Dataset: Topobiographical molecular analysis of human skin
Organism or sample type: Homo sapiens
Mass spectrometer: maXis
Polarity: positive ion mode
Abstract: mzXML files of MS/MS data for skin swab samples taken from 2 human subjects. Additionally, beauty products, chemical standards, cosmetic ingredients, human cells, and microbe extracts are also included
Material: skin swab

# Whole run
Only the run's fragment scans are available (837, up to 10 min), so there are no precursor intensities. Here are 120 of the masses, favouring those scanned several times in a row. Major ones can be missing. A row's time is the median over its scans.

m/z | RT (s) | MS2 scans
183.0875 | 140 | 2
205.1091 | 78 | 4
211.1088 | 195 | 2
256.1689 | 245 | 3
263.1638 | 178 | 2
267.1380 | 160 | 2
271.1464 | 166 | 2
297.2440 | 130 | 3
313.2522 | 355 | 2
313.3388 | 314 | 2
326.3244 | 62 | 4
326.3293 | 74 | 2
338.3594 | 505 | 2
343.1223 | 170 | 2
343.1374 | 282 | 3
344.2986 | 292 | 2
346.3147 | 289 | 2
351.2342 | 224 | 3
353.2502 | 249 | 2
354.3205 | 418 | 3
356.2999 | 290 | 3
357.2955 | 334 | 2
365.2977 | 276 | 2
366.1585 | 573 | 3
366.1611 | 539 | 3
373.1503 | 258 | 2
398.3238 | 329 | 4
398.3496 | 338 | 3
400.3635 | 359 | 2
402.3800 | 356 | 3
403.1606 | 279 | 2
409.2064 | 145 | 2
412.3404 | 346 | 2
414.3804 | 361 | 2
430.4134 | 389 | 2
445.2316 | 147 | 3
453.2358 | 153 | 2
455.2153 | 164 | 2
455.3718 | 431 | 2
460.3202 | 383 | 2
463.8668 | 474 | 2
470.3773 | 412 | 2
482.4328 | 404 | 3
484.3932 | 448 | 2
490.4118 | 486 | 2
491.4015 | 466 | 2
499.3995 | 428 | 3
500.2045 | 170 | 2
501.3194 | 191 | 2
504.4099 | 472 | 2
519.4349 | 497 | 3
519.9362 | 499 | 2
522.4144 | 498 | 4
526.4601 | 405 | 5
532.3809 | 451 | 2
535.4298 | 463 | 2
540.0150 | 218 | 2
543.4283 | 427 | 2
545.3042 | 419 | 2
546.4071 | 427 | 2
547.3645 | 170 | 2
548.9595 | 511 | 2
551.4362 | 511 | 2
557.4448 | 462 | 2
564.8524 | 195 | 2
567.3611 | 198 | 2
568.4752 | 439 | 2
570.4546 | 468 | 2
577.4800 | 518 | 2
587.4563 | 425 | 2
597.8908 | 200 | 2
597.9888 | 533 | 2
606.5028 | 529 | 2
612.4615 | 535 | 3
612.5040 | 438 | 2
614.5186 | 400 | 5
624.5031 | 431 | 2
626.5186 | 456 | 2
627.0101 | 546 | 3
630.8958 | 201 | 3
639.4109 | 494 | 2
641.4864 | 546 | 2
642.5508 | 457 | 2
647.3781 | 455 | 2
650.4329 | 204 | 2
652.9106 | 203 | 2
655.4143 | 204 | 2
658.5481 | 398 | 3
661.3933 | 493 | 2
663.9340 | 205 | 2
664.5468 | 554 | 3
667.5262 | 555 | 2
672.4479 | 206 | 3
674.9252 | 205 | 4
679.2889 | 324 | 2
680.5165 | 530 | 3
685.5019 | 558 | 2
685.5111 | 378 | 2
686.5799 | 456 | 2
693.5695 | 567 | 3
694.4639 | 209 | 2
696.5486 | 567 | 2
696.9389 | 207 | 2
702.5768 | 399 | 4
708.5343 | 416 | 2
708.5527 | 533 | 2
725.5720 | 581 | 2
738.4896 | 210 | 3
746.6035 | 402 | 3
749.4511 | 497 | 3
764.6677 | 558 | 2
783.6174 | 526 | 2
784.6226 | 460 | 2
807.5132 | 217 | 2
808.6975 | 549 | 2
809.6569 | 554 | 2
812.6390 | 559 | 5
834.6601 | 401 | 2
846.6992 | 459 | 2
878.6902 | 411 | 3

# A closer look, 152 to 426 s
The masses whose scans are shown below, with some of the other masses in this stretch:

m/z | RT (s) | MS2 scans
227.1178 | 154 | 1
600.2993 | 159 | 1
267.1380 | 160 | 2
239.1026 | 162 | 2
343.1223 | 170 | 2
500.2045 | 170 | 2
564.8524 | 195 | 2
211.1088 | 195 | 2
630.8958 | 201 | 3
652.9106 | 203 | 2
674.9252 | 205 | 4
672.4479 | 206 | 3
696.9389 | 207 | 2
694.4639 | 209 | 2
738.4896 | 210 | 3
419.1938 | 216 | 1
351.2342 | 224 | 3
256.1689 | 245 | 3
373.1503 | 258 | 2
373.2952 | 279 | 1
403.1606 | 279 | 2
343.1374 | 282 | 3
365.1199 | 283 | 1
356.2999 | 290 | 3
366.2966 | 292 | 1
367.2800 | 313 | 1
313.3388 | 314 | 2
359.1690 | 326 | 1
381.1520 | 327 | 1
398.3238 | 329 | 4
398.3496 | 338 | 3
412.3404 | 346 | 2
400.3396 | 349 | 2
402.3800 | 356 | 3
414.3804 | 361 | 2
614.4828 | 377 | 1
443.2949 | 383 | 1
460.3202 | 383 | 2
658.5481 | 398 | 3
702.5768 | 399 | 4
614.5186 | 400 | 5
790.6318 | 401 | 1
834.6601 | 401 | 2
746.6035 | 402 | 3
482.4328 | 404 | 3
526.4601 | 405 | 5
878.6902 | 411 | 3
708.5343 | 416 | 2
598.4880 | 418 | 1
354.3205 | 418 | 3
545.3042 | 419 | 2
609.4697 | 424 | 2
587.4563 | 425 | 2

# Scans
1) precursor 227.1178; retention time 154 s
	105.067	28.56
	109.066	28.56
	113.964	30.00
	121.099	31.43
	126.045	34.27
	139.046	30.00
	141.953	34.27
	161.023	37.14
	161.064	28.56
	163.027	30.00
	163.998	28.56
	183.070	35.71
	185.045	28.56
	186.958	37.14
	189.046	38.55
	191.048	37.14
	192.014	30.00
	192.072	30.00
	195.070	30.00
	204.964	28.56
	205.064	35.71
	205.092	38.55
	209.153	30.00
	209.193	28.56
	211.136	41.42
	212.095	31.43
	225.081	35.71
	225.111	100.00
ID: Ion formula probably C14H15N2O+. Another ion of the same compound would help confirm this.

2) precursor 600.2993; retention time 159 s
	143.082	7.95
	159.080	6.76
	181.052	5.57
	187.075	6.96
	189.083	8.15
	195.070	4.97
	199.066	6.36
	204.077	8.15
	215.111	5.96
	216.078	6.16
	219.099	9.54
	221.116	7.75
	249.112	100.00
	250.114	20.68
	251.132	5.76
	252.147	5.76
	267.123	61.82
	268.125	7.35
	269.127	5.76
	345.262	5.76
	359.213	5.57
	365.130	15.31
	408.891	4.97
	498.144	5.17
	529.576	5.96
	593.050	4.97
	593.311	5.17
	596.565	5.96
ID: Ion formula probably C29H46NO12+. A better scan would help confirm this. Estimated probability 0.76.
Assigned peaks: 345.262 = C19H37O5+; 267.123 = C14H19O5+; 249.112 = C14H17O4+; 221.116 = C13H17O3+; 219.099 = C13H15O3+; 187.075 = C12H11O2+; 159.080 = C11H11O+

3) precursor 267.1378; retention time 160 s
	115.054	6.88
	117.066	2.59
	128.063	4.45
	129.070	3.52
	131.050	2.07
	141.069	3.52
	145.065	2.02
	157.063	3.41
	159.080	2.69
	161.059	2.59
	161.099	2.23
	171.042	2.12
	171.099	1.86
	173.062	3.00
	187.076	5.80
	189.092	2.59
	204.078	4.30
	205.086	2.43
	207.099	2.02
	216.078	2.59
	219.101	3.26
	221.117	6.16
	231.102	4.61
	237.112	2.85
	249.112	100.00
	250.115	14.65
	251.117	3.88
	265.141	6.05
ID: Reads as metal adduct ion. Estimated probability 0.64.

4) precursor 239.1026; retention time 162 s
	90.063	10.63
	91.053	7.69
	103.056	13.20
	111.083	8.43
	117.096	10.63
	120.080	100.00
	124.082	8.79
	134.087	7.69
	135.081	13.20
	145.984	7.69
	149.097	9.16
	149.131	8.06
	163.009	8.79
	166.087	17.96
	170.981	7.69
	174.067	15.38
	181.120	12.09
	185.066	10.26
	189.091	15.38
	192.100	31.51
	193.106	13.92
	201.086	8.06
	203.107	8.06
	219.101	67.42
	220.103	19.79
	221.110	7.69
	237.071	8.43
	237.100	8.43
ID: Ion formula probably C11H15N2O4+.

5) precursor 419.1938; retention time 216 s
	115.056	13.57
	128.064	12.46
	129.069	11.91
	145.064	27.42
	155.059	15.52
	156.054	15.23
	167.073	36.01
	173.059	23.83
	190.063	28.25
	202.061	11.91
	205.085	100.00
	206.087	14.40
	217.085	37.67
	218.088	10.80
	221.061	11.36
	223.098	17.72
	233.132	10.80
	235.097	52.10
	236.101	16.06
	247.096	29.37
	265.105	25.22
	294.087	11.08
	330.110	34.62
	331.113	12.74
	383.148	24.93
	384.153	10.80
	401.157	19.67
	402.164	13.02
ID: Reads as metal adduct ion. Estimated probability 0.56.

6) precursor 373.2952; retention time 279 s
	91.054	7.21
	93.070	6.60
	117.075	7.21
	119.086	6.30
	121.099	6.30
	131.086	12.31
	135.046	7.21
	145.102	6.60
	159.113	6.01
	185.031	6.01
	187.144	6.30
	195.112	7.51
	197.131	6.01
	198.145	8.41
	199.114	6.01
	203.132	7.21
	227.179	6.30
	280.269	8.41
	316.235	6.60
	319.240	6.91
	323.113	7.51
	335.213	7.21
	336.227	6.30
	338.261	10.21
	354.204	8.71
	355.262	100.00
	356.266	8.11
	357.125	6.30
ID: Ion formula probably C21H41O5+. This spectrum alone may not be enough to confirm it. Much of the strong signal is not assigned to this ion.

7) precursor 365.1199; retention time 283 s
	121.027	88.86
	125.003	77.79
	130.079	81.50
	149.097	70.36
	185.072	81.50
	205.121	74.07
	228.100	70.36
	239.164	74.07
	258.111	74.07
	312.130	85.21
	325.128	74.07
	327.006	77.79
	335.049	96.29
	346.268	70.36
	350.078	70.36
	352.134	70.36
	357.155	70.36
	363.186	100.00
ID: Ion formula probably C16H22NaO8+. Another ion of the same compound would help confirm this.

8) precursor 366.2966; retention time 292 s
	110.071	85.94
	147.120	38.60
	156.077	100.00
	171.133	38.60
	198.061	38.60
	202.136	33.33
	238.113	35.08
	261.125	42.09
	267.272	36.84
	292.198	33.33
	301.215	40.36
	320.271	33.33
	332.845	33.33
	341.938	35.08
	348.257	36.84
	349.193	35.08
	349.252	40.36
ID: Ion formula probably C20H41NNaO3+. Another ion of the same compound would help confirm this.

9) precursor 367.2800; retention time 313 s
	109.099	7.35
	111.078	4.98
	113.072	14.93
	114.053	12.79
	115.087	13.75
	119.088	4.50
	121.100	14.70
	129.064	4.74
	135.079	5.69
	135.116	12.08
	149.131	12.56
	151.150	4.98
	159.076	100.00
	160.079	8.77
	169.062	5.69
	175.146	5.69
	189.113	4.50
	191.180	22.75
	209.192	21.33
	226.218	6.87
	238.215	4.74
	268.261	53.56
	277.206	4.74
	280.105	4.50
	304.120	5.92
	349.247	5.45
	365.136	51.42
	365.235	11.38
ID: Ion formula probably C20H40NaO4+. Another ion of the same compound would help confirm this.

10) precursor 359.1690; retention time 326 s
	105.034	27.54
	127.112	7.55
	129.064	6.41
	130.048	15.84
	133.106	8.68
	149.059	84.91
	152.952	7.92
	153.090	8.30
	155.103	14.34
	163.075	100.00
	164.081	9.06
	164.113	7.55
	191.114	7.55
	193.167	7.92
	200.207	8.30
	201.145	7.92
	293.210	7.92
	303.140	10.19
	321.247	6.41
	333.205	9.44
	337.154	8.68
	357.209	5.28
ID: Ion formula probably C17H27O8+. Another ion of the same compound would help confirm this. Estimated probability 0.74.
Assigned peaks: 303.140 = C14H23O7+; 163.075 = C10H11O2+; 153.090 = C9H13O2+; 149.059 = C9H9O2+; 127.112 = C8H15O+; 105.034 = C7H5O+

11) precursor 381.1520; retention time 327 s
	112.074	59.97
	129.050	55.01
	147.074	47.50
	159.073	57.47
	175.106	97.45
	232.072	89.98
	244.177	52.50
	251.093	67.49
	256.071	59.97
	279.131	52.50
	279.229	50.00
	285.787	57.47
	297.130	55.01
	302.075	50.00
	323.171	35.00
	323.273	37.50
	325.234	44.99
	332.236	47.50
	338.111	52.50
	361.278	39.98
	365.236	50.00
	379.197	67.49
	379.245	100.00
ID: Ion formula probably C17H26NaO8+. Another ion of the same compound would help confirm this.

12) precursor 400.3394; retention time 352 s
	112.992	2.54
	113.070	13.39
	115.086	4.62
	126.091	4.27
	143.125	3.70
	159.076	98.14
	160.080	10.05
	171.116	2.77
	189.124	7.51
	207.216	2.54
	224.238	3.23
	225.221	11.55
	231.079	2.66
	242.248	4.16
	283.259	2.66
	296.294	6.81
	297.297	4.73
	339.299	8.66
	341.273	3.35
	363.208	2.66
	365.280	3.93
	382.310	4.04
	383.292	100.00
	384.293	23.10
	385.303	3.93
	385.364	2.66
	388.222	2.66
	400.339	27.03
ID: Ion formula probably C23H46NO4+. A better scan would help confirm this. Much of the strong signal is not assigned to this ion.

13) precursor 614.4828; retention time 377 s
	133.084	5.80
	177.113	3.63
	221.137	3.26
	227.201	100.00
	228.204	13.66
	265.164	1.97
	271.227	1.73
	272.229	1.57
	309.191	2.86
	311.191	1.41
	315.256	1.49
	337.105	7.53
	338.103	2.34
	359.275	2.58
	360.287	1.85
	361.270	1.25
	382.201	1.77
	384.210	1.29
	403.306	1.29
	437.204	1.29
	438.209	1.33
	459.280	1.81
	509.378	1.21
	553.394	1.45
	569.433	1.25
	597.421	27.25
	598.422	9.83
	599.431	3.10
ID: Ion formula probably C31H68NO10+. Estimated probability 0.64.
Assigned peaks: 227.201 = C14H27O2+; 133.084 = C6H13O3+
Structure candidates for C31H64O10 [M+NH4]+, most likely first: CCCCCCCCCCOCCOCCOCCOCCOCCOCCOCCOCCOCCOC(C)C, p=0.25; other, p=0.75

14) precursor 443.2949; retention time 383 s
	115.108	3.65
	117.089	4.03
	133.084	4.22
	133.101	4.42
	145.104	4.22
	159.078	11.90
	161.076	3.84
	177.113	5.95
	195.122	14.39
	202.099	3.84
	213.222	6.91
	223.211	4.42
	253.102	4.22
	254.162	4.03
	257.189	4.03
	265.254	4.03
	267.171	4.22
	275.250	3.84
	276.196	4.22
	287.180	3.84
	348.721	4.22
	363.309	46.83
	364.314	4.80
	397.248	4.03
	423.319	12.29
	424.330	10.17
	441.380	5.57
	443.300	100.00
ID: Ion formula probably C22H44NaO7+. Another ion of the same compound would help confirm this. Estimated probability 0.71.
Assigned peaks: 443.300 = precursor; 363.309 = C20H43O5+; 287.180 = C13H28NaO5+; 265.254 = C18H33O+; 213.222 = C14H29O+; 195.122 = C8H19O5+; 177.113 = C8H17O4+; 133.101 = C10H13+; 133.084 = C6H13O3+; 117.089 = C6H13O2+

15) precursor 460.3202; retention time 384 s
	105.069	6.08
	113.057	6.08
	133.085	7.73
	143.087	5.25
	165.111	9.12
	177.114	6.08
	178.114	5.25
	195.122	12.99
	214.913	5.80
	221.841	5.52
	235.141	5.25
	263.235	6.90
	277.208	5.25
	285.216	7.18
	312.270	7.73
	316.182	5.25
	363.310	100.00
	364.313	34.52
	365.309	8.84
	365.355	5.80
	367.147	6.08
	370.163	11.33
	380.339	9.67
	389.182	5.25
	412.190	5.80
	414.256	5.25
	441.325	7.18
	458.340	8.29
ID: Ion formula probably C22H47NNaO7+. Another ion of the same compound would help confirm this. Estimated probability 0.64.
Assigned peaks: 363.310 = C20H43O5+; 263.235 = C16H32NaO+; 195.122 = C8H19O5+; 165.111 = C7H17O4+; 133.085 = C6H13O3+; 113.057 = C4H10NaO2+; 105.069 = C8H9+

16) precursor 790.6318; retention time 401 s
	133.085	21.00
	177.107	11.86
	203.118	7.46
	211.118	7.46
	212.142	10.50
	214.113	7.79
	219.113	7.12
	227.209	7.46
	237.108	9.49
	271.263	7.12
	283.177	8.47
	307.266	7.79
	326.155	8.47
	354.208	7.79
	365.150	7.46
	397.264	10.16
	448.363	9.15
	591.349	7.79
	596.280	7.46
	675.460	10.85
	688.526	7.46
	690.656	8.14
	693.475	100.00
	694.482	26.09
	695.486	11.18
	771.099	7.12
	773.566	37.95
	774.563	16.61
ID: Ion formula probably C44H89NO8P+.

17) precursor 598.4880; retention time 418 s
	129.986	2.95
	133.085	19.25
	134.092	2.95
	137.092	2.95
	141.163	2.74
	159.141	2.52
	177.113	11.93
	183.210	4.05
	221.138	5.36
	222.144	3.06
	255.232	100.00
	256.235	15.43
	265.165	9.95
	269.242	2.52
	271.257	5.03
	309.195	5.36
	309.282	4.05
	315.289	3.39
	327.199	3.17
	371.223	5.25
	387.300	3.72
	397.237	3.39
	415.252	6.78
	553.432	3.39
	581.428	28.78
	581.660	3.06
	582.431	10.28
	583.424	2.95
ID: Ion formula probably C31H68NO9+. Estimated probability 0.61.
Assigned peaks: 371.223 = C16H35O9+; 265.165 = C12H25O6+; 255.232 = C16H31O2+; 183.210 = C13H27+
Structure candidates for C31H64O9 [M+NH4]+, most likely first: CCCCCCCCCCCCCOCCOCCOCCOCCOCCOCCOCCOCCOCC, p=0.36; CCCCCCCCCCCCCCCOCCOCCOCCOCCOCCOCCOCCOCCO, p=0.07; other, p=0.57

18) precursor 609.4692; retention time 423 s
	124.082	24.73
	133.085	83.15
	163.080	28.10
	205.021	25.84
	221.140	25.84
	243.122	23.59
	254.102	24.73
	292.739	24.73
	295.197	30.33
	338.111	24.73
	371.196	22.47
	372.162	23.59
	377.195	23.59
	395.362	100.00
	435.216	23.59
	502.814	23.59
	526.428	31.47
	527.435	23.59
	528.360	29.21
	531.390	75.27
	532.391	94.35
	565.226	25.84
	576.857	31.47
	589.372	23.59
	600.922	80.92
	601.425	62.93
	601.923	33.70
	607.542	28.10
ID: Ion formula probably C34H66NaO7+. Another ion of the same compound would help confirm this.

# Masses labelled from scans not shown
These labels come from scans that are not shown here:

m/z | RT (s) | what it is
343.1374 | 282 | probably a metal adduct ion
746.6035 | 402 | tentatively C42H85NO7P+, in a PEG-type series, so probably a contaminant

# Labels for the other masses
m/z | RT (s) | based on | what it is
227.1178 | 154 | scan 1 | tentatively C14H15N2O+
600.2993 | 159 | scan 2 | tentatively C29H46NO12+
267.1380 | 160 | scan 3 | probably a metal adduct ion
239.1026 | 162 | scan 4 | tentatively C11H15N2O4+
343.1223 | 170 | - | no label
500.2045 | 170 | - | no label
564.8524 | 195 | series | probably an ethoxylated polymer, in a series with steps of C2H4O
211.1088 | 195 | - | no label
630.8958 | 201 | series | probably an ethoxylated polymer, in a series with steps of C2H4O
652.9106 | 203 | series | probably an ethoxylated polymer, in a series with steps of C2H4O
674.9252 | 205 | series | probably an ethoxylated polymer, in a series with steps of C2H4O
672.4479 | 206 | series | probably an ethoxylated polymer, in a series with steps of C2H4O
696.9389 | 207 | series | probably an ethoxylated polymer, in a series with steps of C2H4O
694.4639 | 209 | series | probably an ethoxylated polymer, in a series with steps of C2H4O
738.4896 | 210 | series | probably an ethoxylated polymer, in a series with steps of C2H4O
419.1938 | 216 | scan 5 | probably a metal adduct ion
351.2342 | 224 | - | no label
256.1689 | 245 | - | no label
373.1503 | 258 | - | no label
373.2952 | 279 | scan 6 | tentatively C21H41O5+ (the spectrum may be mixed)
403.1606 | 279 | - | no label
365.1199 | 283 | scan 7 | tentatively C16H22NaO8+
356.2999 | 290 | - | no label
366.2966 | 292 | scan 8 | tentatively C20H41NNaO3+
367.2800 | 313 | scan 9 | tentatively C20H40NaO4+
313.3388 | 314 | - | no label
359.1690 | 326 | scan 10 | tentatively C17H27O8+
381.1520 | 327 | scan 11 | tentatively C17H26NaO8+
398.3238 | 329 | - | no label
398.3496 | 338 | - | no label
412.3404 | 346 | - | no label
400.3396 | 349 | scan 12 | tentatively C23H46NO4+ (the spectrum may be mixed)
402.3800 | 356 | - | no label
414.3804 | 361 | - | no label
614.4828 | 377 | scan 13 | tentatively C31H68NO10+
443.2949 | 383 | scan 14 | tentatively C22H44NaO7+
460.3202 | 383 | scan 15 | tentatively C22H47NNaO7+
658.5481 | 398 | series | probably an ethoxylated polymer, in a series with steps of C2H4O
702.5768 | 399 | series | probably an ethoxylated polymer, in a series with steps of C2H4O
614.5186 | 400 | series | probably an ethoxylated polymer, in a series with steps of C2H4O
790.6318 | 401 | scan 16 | tentatively C44H89NO8P+, in a PEG-type series, so probably a contaminant
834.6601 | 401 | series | probably an ethoxylated polymer, in a series with steps of C2H4O
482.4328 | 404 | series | probably an ethoxylated polymer, in a series with steps of C2H4O
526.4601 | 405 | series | probably an ethoxylated polymer, in a series with steps of C2H4O
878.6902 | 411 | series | probably an ethoxylated polymer, in a series with steps of C2H4O
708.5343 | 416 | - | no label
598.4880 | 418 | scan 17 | tentatively C31H68NO9+
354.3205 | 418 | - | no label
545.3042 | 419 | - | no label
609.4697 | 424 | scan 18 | tentatively C34H66NaO7+, in a PEG-type series, so probably a contaminant
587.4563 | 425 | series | probably an ethoxylated polymer, in a series with steps of C2H4O